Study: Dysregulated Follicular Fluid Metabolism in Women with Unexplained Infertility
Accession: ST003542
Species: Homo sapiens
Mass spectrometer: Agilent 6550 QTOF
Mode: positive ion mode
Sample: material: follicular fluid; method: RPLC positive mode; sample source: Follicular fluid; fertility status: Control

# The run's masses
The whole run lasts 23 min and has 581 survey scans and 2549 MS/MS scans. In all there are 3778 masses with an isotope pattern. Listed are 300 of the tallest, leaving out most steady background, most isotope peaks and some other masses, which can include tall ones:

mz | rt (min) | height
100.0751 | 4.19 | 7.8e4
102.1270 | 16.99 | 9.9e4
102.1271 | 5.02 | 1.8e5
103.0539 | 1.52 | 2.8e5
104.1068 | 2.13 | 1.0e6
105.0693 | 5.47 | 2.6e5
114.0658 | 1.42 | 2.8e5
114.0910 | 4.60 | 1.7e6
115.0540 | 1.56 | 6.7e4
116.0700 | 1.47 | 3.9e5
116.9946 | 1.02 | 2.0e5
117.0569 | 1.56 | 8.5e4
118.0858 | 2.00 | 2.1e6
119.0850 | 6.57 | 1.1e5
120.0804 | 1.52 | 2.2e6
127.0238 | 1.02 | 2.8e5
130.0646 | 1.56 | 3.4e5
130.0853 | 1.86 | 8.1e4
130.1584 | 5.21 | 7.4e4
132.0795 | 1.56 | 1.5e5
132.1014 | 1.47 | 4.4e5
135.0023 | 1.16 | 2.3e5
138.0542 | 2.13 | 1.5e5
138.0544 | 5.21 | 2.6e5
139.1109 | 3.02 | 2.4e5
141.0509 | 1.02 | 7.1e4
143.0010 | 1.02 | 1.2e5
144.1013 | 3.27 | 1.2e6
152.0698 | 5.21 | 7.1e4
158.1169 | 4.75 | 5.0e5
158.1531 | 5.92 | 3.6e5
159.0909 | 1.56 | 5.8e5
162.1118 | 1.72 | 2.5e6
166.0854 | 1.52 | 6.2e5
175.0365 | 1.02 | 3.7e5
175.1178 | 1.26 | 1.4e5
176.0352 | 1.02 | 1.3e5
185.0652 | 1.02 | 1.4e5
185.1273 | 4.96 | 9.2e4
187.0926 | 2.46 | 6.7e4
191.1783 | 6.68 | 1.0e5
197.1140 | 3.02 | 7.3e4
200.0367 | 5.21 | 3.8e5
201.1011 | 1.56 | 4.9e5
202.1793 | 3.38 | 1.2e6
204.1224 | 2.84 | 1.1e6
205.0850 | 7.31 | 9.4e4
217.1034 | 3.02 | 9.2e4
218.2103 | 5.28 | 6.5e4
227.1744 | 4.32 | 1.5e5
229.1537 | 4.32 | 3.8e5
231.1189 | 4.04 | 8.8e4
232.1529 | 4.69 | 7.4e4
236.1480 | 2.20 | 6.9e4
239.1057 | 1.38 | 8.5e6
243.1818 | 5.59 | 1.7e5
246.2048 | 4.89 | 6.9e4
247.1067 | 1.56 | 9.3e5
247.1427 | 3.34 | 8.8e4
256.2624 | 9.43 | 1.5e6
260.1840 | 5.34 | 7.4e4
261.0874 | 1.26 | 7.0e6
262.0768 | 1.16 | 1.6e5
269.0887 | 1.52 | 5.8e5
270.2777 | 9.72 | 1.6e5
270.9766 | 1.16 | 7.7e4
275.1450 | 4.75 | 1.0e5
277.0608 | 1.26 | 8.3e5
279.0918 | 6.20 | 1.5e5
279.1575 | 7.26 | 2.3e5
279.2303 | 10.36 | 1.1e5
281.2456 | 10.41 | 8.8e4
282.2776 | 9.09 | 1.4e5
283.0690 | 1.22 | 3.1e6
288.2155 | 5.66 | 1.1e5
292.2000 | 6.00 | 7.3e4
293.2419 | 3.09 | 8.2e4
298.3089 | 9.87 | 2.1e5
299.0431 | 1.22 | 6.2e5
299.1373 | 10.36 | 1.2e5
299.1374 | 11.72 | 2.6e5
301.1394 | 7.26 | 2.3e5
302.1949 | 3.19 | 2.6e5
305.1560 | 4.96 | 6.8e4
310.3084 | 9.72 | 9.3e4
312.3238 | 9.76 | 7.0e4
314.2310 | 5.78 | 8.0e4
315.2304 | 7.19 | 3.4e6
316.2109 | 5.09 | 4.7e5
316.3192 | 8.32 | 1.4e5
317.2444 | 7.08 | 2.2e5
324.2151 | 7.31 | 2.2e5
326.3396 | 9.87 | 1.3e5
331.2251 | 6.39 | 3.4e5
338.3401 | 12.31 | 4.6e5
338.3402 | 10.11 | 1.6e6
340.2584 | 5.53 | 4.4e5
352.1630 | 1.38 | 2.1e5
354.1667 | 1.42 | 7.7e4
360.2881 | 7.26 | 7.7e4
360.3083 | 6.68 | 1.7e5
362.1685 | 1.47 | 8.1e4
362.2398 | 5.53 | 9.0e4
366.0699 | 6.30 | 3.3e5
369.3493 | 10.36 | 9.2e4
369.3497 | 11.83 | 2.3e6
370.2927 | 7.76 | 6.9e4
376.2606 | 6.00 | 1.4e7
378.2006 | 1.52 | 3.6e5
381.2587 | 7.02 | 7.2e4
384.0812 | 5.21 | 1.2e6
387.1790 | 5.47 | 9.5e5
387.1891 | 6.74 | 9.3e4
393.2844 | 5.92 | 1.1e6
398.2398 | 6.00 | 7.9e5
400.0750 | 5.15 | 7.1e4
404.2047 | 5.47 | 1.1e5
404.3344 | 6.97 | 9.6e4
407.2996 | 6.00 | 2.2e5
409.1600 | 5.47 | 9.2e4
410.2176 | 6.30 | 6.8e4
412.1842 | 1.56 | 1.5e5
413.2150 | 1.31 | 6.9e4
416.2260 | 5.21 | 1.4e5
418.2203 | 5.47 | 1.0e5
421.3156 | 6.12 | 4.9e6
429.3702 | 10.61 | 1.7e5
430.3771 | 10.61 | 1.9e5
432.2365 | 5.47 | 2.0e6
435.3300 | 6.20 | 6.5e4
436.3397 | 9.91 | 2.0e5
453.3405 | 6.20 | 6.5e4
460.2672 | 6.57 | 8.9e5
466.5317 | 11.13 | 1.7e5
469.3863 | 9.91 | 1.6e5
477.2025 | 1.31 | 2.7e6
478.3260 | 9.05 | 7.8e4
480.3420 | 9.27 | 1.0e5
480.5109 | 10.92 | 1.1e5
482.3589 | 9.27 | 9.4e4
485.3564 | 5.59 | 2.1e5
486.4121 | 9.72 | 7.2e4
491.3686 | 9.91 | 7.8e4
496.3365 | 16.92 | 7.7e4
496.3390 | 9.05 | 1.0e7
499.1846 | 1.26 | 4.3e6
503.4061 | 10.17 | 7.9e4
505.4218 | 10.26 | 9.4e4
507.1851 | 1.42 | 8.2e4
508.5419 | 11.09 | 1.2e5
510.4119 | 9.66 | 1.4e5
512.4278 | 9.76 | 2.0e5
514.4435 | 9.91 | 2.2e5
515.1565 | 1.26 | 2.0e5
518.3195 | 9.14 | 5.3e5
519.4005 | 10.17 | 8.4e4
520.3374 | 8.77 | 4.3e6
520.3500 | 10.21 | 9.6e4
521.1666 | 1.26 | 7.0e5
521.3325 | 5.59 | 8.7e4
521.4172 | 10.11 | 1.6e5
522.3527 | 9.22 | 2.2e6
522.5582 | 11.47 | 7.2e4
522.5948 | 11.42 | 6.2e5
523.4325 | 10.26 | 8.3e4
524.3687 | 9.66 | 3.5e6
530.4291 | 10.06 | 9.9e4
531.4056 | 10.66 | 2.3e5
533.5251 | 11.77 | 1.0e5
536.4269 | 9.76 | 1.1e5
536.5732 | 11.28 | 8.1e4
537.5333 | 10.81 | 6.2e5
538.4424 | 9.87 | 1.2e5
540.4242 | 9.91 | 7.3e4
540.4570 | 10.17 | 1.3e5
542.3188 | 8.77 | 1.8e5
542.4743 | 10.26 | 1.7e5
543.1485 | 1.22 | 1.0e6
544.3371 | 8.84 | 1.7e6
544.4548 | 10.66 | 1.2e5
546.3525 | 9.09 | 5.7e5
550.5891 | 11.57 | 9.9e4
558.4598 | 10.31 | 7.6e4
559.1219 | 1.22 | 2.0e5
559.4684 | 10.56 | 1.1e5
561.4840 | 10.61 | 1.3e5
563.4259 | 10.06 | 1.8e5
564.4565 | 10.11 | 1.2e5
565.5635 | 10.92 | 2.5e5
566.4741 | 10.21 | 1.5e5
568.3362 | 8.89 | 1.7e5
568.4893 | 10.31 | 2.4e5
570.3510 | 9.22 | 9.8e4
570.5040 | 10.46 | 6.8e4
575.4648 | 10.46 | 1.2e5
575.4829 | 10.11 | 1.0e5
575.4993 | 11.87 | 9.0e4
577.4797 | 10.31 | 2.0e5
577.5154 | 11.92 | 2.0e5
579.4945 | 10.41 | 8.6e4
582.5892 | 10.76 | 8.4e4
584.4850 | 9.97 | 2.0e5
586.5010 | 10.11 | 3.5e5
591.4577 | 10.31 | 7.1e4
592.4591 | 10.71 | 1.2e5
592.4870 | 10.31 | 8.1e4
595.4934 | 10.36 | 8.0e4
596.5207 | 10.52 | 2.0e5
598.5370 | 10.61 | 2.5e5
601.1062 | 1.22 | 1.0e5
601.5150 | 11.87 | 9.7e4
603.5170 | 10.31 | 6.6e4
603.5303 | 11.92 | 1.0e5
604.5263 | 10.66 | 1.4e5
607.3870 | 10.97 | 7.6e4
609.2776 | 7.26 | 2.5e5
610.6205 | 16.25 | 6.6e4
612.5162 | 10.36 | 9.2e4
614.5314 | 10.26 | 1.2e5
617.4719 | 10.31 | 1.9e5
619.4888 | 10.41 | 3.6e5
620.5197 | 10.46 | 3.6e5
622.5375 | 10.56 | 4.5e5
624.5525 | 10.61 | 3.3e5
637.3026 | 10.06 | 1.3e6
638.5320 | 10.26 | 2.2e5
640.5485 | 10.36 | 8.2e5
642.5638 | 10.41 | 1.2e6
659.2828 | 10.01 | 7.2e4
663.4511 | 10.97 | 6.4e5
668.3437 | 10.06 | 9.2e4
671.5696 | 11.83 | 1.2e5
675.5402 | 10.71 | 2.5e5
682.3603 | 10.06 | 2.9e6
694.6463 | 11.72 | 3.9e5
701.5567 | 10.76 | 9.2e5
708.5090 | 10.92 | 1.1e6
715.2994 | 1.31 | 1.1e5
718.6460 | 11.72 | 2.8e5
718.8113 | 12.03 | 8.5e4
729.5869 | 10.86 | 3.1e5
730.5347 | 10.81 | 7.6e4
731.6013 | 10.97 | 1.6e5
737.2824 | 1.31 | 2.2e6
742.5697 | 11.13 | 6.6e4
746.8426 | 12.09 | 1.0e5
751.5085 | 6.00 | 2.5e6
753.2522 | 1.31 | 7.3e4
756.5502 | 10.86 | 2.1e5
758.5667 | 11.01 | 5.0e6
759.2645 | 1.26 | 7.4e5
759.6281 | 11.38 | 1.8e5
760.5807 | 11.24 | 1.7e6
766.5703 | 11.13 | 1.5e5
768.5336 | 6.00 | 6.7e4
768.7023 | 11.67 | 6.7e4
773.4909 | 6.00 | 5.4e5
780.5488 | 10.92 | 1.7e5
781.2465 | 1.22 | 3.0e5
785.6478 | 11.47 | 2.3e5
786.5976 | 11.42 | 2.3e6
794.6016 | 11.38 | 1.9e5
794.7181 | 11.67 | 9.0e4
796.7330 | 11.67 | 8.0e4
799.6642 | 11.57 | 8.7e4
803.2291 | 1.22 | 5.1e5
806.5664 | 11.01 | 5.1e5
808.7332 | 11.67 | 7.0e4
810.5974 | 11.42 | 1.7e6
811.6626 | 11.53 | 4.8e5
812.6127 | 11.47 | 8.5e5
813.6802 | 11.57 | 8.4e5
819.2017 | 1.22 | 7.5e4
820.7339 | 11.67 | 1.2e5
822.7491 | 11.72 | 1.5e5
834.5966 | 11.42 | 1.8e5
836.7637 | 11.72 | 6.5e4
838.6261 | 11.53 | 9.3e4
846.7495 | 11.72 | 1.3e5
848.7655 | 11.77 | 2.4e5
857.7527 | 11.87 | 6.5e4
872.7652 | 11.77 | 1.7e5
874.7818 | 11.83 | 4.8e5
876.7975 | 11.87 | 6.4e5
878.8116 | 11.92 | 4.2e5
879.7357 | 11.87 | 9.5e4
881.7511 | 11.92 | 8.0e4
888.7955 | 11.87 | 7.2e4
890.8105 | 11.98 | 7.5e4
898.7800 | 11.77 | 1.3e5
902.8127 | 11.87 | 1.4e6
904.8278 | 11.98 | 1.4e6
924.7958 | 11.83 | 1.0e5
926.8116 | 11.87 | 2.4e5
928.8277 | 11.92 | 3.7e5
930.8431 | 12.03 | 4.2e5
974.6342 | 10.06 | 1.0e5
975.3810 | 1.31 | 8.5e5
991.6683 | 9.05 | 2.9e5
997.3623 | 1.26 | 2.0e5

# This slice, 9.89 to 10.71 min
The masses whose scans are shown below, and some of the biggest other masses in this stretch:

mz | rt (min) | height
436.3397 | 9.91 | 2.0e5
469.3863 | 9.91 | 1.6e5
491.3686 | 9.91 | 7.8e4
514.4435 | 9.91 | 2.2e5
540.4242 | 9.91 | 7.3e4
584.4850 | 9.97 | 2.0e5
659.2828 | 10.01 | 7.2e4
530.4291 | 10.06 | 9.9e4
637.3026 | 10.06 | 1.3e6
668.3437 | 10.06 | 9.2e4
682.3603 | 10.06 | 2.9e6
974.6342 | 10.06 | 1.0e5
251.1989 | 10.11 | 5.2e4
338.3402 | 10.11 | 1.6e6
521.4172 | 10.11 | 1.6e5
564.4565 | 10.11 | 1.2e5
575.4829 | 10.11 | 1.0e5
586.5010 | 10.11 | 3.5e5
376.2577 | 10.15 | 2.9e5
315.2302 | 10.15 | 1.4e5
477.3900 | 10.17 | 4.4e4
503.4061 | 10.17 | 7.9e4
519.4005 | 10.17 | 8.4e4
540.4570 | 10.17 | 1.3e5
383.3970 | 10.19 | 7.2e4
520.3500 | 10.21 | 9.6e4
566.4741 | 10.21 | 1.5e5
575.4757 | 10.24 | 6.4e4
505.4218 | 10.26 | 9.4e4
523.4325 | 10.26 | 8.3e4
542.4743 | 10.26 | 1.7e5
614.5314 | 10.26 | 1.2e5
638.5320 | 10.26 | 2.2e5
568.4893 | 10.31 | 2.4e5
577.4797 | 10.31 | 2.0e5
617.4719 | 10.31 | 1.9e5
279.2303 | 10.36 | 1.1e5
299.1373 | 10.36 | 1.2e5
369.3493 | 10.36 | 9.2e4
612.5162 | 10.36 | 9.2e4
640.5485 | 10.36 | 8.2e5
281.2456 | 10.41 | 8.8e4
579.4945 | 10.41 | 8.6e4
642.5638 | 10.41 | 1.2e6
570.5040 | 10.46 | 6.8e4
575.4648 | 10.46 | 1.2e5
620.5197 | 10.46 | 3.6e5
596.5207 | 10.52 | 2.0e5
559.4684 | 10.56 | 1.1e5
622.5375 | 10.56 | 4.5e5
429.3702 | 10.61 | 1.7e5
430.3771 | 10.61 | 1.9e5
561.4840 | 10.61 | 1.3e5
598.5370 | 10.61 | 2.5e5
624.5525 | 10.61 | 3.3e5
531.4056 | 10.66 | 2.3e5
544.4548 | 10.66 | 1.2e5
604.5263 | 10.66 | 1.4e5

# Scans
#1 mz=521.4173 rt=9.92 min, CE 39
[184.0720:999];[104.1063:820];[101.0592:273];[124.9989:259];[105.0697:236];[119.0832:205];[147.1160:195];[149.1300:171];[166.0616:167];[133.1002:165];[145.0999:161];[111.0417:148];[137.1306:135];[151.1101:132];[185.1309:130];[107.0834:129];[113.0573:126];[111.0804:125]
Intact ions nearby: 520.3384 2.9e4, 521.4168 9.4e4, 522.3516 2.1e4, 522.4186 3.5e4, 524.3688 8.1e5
Small ions: 151.1101 C10H15O+, 147.1160 C11H15+, 145.0999 C11H13+, 133.1002 C10H13+, 104.1063 C5H14NO+, 101.0592 C5H9O2+. Often a marker: 104.1063 (choline); isomers are possible.

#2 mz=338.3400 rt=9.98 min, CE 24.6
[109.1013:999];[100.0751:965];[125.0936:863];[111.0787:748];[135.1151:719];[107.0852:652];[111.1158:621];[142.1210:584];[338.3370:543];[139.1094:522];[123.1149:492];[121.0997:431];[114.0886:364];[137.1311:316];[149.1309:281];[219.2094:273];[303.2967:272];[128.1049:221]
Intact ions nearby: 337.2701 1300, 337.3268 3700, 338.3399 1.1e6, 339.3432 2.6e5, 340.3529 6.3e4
The ion is C22H44NO+. A better scan would help confirm this.
Peak formulas, by exact mass: m/z 100.0751 C5H10NO+; m/z 107.0852 C8H11+; m/z 111.0787 C7H11O+; m/z 111.1158 C8H15+; m/z 121.0997 C9H13+; m/z 123.1149 C9H15+; m/z 135.1151 C10H15+; m/z 137.1311 C10H17+; m/z 142.1210 C8H16NO+; m/z 149.1309 C11H17+; m/z 338.3370 C22H44NO+ (precursor)

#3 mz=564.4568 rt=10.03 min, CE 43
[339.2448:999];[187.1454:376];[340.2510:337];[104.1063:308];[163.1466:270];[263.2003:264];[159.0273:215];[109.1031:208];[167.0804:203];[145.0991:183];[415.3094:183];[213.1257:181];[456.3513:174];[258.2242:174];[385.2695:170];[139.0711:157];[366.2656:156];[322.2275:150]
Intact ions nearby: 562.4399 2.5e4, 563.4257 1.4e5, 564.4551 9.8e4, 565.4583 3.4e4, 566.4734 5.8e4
Small ions: 167.0804 C8H11N2O2+, 163.1466 C12H19+, 159.0273 C6H7O5+, 104.1063 C5H14NO+. Often a marker: 104.1063 (choline); isomers are possible.

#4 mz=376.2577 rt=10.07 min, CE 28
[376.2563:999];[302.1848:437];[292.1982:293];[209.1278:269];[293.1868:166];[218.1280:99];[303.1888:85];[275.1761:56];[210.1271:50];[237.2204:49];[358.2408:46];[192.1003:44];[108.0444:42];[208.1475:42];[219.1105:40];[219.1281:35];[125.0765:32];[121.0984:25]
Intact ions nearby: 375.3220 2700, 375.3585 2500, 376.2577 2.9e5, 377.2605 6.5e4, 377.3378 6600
Likely formula C21H33N3O3 ([M+H]+, ion C21H34N3O3+).

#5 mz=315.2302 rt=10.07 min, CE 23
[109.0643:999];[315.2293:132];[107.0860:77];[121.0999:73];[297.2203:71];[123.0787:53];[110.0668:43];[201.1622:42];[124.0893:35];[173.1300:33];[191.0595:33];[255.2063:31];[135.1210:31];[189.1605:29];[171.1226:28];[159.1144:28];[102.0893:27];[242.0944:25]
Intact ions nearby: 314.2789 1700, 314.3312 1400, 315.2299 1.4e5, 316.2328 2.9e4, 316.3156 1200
Tentatively progesterone, CC(=O)C1CCC2C3CCC4=CC(=O)CCC4(C)C3CCC12C or a related isomer (C21H30O2, [M+H]+). Likely class: Steroids and steroid derivatives. A better scan would help confirm this.
Candidates for C21H30O2 [M+H]+, with the chance of each: progesterone, CC(=O)C1CCC2C3CCC4=CC(=O)CCC4(C)C3CCC12C (47%); CC(=O)C1CCC2C1CCC1(C)C2CCC2=CC(=O)CCC21C (14%); C=C1CCC(O)CC1=CC=C1CCCC2(C)C(C(C)=O)CCC12 (9%); CC(C)C12CCC3C(CCC4=CC(=O)CCC43C)C1CCC2=O (5%); CC(=O)C1CCC2C3CCC4=CCC(=O)CC4(C)C3CCC12C (3%); not listed (22%)
Peak formulas, by exact mass: m/z 109.0643 C7H9O+; m/z 121.0999 C9H13+; m/z 123.0787 C8H11O+; m/z 201.1622 C15H21+; m/z 315.2293 C21H31O2+ (precursor)

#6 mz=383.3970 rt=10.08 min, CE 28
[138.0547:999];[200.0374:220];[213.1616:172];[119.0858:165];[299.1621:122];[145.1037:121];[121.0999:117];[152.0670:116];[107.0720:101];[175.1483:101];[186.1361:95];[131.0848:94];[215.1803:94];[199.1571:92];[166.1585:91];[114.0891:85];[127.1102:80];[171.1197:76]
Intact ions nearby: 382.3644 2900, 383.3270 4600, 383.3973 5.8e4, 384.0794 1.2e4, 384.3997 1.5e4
Small ions: 131.0848 C10H11+, 121.0999 C9H13+.

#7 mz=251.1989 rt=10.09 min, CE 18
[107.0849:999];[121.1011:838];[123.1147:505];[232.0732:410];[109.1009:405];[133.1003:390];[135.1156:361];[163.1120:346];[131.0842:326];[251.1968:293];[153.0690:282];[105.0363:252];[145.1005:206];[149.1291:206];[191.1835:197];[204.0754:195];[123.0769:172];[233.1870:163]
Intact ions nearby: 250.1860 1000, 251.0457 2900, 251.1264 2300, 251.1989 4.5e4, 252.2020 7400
The ion is C16H27O2+.

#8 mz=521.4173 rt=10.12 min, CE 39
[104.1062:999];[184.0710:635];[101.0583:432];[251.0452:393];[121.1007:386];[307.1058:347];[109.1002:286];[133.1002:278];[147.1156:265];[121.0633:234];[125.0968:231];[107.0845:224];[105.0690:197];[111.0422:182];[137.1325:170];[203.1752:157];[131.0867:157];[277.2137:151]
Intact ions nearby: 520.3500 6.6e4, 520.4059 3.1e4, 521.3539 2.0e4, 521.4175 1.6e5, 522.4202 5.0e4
Small ions: 147.1156 C11H15+, 133.1002 C10H13+, 109.1002 C8H13+, 107.0845 C8H11+, 105.0690 C8H9+, 104.1062 C5H14NO+. Often a marker: 104.1062 (choline); isomers are possible.

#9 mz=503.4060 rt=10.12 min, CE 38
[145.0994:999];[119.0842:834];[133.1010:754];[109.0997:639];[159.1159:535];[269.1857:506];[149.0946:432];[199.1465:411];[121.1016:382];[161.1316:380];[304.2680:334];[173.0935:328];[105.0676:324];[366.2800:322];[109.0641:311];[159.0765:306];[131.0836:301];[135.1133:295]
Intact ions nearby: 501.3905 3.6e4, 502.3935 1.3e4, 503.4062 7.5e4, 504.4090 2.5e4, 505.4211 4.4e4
Tentative composition C32H55O4+. A better scan would help confirm this.
Peak formulas, by exact mass: m/z 109.0641 C7H9O+; m/z 109.0997 C8H13+; m/z 119.0842 C9H11+; m/z 131.0836 C10H11+; m/z 133.1010 C10H13+; m/z 145.0994 C11H13+; m/z 149.0946 C10H13O+; m/z 159.1159 C12H15+; m/z 161.1316 C12H17+; m/z 199.1465 C15H19+

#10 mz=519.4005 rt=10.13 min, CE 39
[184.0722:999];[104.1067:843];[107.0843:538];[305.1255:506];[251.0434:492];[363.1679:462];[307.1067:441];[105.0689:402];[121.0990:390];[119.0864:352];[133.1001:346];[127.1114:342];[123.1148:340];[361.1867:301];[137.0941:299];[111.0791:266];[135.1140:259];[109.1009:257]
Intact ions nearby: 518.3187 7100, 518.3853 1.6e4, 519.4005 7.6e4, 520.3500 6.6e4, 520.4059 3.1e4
Small ions: 133.1001 C10H13+, 111.0791 C7H11O+, 107.0843 C8H11+, 105.0689 C8H9+.

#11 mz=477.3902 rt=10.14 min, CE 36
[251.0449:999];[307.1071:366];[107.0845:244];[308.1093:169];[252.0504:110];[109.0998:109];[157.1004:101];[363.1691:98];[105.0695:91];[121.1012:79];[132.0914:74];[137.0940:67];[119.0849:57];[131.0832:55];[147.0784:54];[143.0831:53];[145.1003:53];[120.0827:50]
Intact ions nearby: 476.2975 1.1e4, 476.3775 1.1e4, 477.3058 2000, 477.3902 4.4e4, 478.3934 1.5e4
Small ions: 145.1003 C11H13+, 119.0849 C9H11+, 109.0998 C8H13+, 107.0845 C8H11+.

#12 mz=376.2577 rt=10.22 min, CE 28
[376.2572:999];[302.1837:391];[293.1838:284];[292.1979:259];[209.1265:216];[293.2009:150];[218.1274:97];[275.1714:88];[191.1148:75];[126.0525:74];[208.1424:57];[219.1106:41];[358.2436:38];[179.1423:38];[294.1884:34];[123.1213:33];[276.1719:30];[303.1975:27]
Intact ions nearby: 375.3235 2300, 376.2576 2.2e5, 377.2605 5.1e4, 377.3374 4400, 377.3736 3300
Likely formula C21H33N3O3 ([M+H]+, ion C21H34N3O3+). Likely class: Benzene and substituted derivatives.
Candidates for C21H33N3O3 [M+H]+, with the chance of each: CC(C)(C)C(=O)Nc1cc(NC(=O)C(C)(C)C)cc(NC(=O)C(C)(C)C)c1 (62%); not listed (38%)
Peak formulas, by exact mass: m/z 179.1423 C12H19O+; m/z 208.1424 C11H18N3O+; m/z 209.1265 C11H17N2O2+; m/z 218.1274 C12H16N3O+; m/z 219.1106 C12H15N2O2+; m/z 293.1838 C16H25N2O3+ (loss of C5H9N); m/z 302.1837 C17H24N3O2+ (loss of C4H10O); m/z 376.2572 C21H34N3O3+ (precursor)

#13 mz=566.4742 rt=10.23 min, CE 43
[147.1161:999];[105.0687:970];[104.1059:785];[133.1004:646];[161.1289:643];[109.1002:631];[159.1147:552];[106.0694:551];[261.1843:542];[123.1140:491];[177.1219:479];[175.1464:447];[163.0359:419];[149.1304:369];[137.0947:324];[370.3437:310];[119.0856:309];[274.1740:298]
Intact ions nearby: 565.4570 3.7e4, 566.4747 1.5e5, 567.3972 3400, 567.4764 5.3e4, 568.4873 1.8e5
Small ions: 147.1161 C11H15+, 137.0947 C9H13O+, 133.1004 C10H13+, 109.1002 C8H13+, 105.0687 C8H9+, 104.1059 C5H14NO+. Often a marker: 104.1059 (choline); isomers are possible.

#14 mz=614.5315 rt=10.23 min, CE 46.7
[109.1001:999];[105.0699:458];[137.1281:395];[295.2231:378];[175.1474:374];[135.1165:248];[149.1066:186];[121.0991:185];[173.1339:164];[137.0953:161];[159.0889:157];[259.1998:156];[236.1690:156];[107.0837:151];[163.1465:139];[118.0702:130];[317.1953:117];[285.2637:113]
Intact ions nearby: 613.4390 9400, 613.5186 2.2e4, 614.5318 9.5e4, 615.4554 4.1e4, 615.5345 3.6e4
Small ions: 163.1465 C12H19+, 149.1066 C9H13N2+, 137.0953 C9H13O+, 109.1001 C8H13+.

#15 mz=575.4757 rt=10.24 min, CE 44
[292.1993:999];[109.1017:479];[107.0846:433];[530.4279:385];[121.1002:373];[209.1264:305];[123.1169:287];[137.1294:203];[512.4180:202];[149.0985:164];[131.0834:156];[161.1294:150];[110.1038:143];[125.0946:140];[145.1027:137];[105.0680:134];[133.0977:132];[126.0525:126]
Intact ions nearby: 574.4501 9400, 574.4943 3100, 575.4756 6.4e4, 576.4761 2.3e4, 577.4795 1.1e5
Small ions: 121.1002 C9H13+, 107.0846 C8H11+.

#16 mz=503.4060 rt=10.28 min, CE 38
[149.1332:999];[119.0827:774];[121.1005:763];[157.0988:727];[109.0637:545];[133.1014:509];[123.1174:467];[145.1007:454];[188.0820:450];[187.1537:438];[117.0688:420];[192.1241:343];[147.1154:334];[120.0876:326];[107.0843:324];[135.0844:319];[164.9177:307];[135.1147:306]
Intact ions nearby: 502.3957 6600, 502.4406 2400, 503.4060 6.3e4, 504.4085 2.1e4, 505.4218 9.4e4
Tentative composition C32H55O4+. A better scan would help confirm this.

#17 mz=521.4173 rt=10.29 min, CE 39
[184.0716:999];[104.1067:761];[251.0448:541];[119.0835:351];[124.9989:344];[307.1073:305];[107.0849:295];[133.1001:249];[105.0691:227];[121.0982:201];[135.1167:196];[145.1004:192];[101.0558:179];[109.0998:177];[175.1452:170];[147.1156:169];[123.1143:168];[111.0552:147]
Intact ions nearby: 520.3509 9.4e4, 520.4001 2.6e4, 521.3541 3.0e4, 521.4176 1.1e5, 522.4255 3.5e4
Small ions: 147.1156 C11H15+, 145.1004 C11H13+, 133.1001 C10H13+, 107.0849 C8H11+, 105.0691 C8H9+.

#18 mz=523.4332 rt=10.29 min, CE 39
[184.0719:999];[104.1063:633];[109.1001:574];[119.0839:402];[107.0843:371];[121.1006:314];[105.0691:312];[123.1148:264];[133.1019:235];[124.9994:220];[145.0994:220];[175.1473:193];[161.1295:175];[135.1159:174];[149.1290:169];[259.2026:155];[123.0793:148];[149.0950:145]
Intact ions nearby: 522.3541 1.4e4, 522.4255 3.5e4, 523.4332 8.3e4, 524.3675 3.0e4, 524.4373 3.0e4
Small ions: 149.0950 C10H13O+, 135.1159 C10H15+, 123.0793 C8H11O+, 121.1006 C9H13+, 109.1001 C8H13+, 107.0843 C8H11+, 105.0691 C8H9+, 104.1063 C5H14NO+. Often a marker: 104.1063 (choline); isomers are possible.

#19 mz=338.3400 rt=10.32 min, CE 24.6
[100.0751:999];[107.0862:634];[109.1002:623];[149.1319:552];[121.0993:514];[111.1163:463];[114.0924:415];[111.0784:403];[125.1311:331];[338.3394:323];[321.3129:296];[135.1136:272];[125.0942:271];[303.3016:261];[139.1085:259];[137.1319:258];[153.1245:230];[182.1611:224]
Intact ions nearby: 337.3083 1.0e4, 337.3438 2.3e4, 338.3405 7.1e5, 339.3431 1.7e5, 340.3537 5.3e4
Likely the lipid FA 22:1 amide (C22H43NO, [M+H]+). A better scan would help confirm this.
Peak formulas, by exact mass: m/z 100.0751 C5H10NO+; m/z 109.1002 C8H13+; m/z 111.1163 C8H15+; m/z 121.0993 C9H13+; m/z 125.0942 C8H13O+; m/z 125.1311 C9H17+; m/z 137.1319 C10H17+; m/z 149.1319 C11H17+; m/z 303.3016 C22H39+ (loss of H2O + NH3); m/z 321.3129 C22H41O+ (loss of NH3); m/z 338.3394 C22H44NO+ (precursor)

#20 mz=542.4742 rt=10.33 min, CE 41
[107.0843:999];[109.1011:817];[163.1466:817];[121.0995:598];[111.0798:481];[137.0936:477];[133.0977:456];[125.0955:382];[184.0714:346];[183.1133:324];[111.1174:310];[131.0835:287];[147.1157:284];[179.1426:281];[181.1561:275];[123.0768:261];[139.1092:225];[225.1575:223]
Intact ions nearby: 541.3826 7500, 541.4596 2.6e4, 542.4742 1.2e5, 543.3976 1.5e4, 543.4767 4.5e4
Small ions: 163.1466 C12H19+, 147.1157 C11H15+, 125.0955 C8H13O+, 111.0798 C7H11O+, 107.0843 C8H11+.

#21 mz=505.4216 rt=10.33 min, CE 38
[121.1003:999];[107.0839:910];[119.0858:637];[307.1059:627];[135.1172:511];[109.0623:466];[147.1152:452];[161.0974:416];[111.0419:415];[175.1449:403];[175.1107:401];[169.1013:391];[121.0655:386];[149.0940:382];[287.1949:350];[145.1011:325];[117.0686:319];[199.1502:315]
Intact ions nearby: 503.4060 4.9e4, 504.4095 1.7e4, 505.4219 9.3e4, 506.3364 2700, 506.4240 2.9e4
Tentative composition C32H57O4+. A better scan would help confirm this.

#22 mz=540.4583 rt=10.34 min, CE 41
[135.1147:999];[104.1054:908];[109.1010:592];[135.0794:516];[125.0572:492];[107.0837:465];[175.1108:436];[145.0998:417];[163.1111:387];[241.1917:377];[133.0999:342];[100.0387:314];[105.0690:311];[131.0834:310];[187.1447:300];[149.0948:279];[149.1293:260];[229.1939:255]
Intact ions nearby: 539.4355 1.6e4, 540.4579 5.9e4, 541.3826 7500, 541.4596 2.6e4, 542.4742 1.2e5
Small ions: 149.0948 C10H13O+, 145.0998 C11H13+, 135.0794 C9H11O+, 133.0999 C10H13+, 105.0690 C8H9+, 100.0387 C4H6NO2+.

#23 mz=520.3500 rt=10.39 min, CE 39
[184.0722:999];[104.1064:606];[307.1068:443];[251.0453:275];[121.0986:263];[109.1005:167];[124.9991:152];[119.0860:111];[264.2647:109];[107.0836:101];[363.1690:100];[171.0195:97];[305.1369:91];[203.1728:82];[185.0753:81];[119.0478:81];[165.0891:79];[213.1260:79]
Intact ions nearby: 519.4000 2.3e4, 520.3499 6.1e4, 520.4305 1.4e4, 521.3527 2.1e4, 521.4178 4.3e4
Small ions: 119.0478 C8H7O+, 109.1005 C8H13+, 104.1064 C5H14NO+. Often a marker: 104.1064 (choline); isomers are possible.

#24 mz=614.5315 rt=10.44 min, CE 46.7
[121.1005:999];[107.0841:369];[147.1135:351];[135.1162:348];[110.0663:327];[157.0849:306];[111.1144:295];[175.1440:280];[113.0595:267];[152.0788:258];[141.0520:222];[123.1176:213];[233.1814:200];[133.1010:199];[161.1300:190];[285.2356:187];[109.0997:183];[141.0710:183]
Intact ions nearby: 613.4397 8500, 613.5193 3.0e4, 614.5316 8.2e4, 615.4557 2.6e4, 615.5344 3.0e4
Small ions: 157.0849 C8H13O3+, 135.1162 C10H15+, 121.1005 C9H13+.

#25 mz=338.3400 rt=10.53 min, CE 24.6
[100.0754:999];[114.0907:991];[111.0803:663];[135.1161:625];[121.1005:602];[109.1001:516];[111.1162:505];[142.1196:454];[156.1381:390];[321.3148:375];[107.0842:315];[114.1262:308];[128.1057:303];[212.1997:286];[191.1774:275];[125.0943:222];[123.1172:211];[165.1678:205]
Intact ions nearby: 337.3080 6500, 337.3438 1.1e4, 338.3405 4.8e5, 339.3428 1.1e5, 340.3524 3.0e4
Likely formula C22H43NO ([M+H]+, ion C22H44NO+). Likely class: Fatty Acyls.
Peak formulas, by exact mass: m/z 100.0754 C5H10NO+; m/z 107.0842 C8H11+; m/z 109.1001 C8H13+; m/z 111.0803 C7H11O+; m/z 111.1162 C8H15+; m/z 114.0907 C6H12NO+; m/z 114.1262 C7H16N+; m/z 121.1005 C9H13+; m/z 125.0943 C8H13O+; m/z 128.1057 C7H14NO+; m/z 135.1161 C10H15+; m/z 212.1997 C13H26NO+

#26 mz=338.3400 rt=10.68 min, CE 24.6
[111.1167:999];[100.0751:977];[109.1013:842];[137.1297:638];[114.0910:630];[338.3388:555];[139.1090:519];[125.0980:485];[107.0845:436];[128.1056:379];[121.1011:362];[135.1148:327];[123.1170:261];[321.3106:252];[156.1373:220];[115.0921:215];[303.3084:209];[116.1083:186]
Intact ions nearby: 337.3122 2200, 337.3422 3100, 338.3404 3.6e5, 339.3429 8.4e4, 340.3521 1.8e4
Likely formula C22H43NO ([M+H]+, ion C22H44NO+). A better scan would help confirm this.
Peak formulas, by exact mass: m/z 100.0751 C5H10NO+; m/z 107.0845 C8H11+; m/z 109.1013 C8H13+; m/z 111.1167 C8H15+; m/z 114.0910 C6H12NO+; m/z 121.1011 C9H13+; m/z 128.1056 C7H14NO+; m/z 135.1148 C10H15+; m/z 156.1373 C9H18NO+; m/z 338.3388 C22H44NO+ (precursor)

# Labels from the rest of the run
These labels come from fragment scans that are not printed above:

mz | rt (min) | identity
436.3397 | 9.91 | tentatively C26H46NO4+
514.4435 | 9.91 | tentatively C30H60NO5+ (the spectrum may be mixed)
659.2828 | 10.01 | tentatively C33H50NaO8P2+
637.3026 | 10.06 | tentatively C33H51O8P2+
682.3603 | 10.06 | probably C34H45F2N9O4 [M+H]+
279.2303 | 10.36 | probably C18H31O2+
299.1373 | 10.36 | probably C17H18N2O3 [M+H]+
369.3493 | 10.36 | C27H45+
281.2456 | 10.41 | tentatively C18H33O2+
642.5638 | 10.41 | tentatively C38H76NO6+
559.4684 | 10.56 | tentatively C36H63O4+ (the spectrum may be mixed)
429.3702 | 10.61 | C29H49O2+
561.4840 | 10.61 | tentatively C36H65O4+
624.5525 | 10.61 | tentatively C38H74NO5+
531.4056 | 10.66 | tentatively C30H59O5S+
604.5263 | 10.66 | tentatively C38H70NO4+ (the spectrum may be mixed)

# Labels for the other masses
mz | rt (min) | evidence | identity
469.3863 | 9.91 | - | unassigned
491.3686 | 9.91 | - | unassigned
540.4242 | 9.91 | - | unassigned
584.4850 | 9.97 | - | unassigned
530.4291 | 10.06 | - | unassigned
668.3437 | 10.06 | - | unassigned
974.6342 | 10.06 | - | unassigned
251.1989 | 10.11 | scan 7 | probably C16H27O2+
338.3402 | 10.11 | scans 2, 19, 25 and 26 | likely FA 22:1 amide, C22H43NO [M+H]+, usually a lab contaminant
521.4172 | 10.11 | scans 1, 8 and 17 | unassigned
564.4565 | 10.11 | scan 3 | unassigned
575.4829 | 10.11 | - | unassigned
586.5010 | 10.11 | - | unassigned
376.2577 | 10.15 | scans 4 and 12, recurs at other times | probably C21H33N3O3 [M+H]+ (perhaps background, or a peak's tail)
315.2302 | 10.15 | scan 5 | tentatively progesterone or an isomer, C21H30O2 [M+H]+
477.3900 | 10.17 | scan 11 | unassigned
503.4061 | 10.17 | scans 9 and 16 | tentatively C32H55O4+, in a PEG-type series, so probably a contaminant
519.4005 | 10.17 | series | probably a PEG-type polymer or detergent, in a series with steps of C2H4O
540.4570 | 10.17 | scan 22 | unassigned
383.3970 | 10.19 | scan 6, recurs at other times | unassigned (perhaps background, or a peak's tail)
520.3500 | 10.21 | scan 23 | unassigned
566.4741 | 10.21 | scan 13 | unassigned
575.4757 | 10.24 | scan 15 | unassigned
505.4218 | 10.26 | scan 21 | tentatively C32H57O4+, in a PEG-type series, so probably a contaminant
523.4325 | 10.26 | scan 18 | unassigned
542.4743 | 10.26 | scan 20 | unassigned
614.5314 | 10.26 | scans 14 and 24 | unassigned
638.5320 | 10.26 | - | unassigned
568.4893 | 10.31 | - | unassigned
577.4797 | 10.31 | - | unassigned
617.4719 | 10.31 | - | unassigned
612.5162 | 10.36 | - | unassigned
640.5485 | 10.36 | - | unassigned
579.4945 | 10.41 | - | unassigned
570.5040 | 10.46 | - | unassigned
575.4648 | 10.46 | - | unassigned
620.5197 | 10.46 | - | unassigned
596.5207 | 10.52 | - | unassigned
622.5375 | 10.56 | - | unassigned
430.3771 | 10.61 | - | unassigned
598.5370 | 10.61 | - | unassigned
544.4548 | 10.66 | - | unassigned